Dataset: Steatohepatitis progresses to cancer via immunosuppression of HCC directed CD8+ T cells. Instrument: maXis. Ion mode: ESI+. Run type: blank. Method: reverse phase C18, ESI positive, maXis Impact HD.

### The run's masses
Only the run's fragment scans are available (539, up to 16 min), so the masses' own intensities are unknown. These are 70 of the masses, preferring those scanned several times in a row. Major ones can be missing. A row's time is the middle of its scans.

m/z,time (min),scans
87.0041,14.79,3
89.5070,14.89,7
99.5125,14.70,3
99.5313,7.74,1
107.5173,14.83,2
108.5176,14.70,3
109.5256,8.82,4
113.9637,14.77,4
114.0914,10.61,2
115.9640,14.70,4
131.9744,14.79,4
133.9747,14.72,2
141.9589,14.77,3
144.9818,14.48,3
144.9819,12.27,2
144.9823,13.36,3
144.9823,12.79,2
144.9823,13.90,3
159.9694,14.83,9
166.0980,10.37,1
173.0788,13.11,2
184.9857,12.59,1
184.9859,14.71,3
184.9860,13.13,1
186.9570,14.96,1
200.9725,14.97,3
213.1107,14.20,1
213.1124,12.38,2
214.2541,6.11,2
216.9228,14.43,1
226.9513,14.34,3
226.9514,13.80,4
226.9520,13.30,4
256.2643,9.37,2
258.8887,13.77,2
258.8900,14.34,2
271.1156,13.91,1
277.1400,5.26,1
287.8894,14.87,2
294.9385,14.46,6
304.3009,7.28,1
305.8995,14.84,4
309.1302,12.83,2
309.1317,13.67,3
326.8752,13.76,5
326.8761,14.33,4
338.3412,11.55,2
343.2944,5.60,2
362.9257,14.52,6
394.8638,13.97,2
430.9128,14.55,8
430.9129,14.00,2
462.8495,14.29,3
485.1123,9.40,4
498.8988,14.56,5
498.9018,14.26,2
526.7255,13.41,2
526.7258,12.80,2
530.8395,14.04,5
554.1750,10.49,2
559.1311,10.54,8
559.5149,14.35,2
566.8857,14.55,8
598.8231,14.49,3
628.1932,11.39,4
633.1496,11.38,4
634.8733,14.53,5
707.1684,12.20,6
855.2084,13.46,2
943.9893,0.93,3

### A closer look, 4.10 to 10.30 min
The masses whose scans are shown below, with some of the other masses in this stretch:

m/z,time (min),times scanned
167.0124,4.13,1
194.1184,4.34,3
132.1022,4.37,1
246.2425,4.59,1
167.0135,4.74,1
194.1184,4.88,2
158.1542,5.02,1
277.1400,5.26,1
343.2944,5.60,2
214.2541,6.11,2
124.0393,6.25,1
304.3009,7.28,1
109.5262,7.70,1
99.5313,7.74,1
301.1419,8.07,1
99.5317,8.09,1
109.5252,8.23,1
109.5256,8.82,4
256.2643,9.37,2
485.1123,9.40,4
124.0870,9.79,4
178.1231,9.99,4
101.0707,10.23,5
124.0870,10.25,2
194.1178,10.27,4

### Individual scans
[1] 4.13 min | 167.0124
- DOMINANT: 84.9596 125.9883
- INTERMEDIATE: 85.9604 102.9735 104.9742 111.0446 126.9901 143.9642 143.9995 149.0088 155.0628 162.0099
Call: Reads as inorganic or metal-containing ion. Confidence 0.80.

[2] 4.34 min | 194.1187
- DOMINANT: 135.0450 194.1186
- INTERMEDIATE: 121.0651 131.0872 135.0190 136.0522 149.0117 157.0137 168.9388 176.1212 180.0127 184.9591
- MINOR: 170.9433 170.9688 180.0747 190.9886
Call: Best ion formula, uncertain: C11H16NO2+. This scan alone may not settle the call. Confidence 0.72.
Peak formulas, by exact mass:
121.0651 C8H9O+ (loss of C3H7NO)
131.0872 C10H11+ (loss of CH5NO2)
135.0450 C8H7O2+ (loss of C3H9N)
194.1186 precursor

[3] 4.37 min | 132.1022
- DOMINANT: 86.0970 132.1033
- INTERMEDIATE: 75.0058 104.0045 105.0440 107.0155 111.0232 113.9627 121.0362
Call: C6H14NO2+; most likely C6H13NO2 as [M+H]+. No structure assigned.

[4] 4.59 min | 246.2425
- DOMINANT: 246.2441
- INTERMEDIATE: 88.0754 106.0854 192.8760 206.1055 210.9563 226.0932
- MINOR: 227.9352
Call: Best ion formula, uncertain: C14H32NO2+.

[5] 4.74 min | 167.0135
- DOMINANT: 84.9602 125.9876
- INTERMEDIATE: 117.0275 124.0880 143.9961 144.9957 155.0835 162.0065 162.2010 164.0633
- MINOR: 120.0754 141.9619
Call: Reads as manganese adduct ion (MnC6H10NO+). Confidence 0.63.

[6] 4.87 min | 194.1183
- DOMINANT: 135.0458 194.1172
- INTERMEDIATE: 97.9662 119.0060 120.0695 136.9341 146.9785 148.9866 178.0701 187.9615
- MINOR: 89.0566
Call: Best ion formula, uncertain: C11H16NO2+. This scan alone may not settle the call.

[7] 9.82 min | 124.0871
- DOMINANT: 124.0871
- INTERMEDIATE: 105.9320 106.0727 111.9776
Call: Best ion formula, uncertain: C6H10N3+. This scan alone may not settle the call.

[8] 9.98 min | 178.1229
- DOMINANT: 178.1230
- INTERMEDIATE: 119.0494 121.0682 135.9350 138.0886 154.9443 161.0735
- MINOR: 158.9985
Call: Best ion formula, uncertain: C11H16NO+.

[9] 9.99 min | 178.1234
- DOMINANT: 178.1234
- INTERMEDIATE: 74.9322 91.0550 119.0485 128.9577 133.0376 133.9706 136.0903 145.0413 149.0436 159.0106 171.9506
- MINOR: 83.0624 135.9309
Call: The ion is C11H16NO+. This scan alone may not settle the call.

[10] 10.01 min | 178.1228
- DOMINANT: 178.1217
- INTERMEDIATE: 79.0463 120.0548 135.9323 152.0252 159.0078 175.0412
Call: The ion is C11H16NO+. This scan alone may not settle the call.

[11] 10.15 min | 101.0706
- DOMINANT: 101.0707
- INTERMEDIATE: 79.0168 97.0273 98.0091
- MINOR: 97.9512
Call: Best ion formula, uncertain: C4H9N2O+. This scan alone may not settle the call.

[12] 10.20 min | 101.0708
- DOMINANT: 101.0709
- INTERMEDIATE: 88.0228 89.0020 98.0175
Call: Best ion formula, uncertain: C4H9N2O+. This scan alone may not settle the call.

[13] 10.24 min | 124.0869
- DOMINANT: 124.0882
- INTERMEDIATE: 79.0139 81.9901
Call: Best ion formula, uncertain: C6H10N3+. This scan alone may not settle the call.

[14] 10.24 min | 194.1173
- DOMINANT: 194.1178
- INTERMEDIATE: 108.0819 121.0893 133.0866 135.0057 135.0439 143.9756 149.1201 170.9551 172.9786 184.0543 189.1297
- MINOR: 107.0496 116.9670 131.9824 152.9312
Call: Best ion formula, uncertain: C11H16NO2+.

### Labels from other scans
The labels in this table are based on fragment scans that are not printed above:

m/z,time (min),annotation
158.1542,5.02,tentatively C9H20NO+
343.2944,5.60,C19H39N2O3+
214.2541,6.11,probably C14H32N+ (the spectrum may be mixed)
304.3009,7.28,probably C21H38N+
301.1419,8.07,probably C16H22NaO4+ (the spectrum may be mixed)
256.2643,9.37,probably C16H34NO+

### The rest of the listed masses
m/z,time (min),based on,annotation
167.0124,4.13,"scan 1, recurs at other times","probably an inorganic or metal-containing ion (perhaps background, or a peak's tail)"
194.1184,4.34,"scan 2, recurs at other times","tentatively C11H16NO2+ (perhaps background, or a peak's tail)"
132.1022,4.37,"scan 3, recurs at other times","probably C6H13NO2 [M+H]+ (perhaps background, or a peak's tail)"
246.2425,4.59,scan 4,tentatively C14H32NO2+
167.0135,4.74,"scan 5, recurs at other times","probably a manganese adduct ion (perhaps background, or a peak's tail)"
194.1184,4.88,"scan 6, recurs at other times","tentatively C11H16NO2+ (perhaps background, or a peak's tail)"
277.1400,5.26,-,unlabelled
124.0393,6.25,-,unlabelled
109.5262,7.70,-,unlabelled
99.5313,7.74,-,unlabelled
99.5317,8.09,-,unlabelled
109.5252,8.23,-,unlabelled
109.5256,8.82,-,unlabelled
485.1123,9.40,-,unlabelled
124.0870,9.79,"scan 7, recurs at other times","tentatively C6H10N3+ (perhaps background, or a peak's tail)"
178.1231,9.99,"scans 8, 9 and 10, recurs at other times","tentatively C11H16NO+ (perhaps background, or a peak's tail)"
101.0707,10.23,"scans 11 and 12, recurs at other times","tentatively C4H9N2O+ (perhaps background, or a peak's tail)"
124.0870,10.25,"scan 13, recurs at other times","tentatively C6H10N3+ (perhaps background, or a peak's tail)"
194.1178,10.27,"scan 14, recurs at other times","tentatively C11H16NO2+ (perhaps background, or a peak's tail)"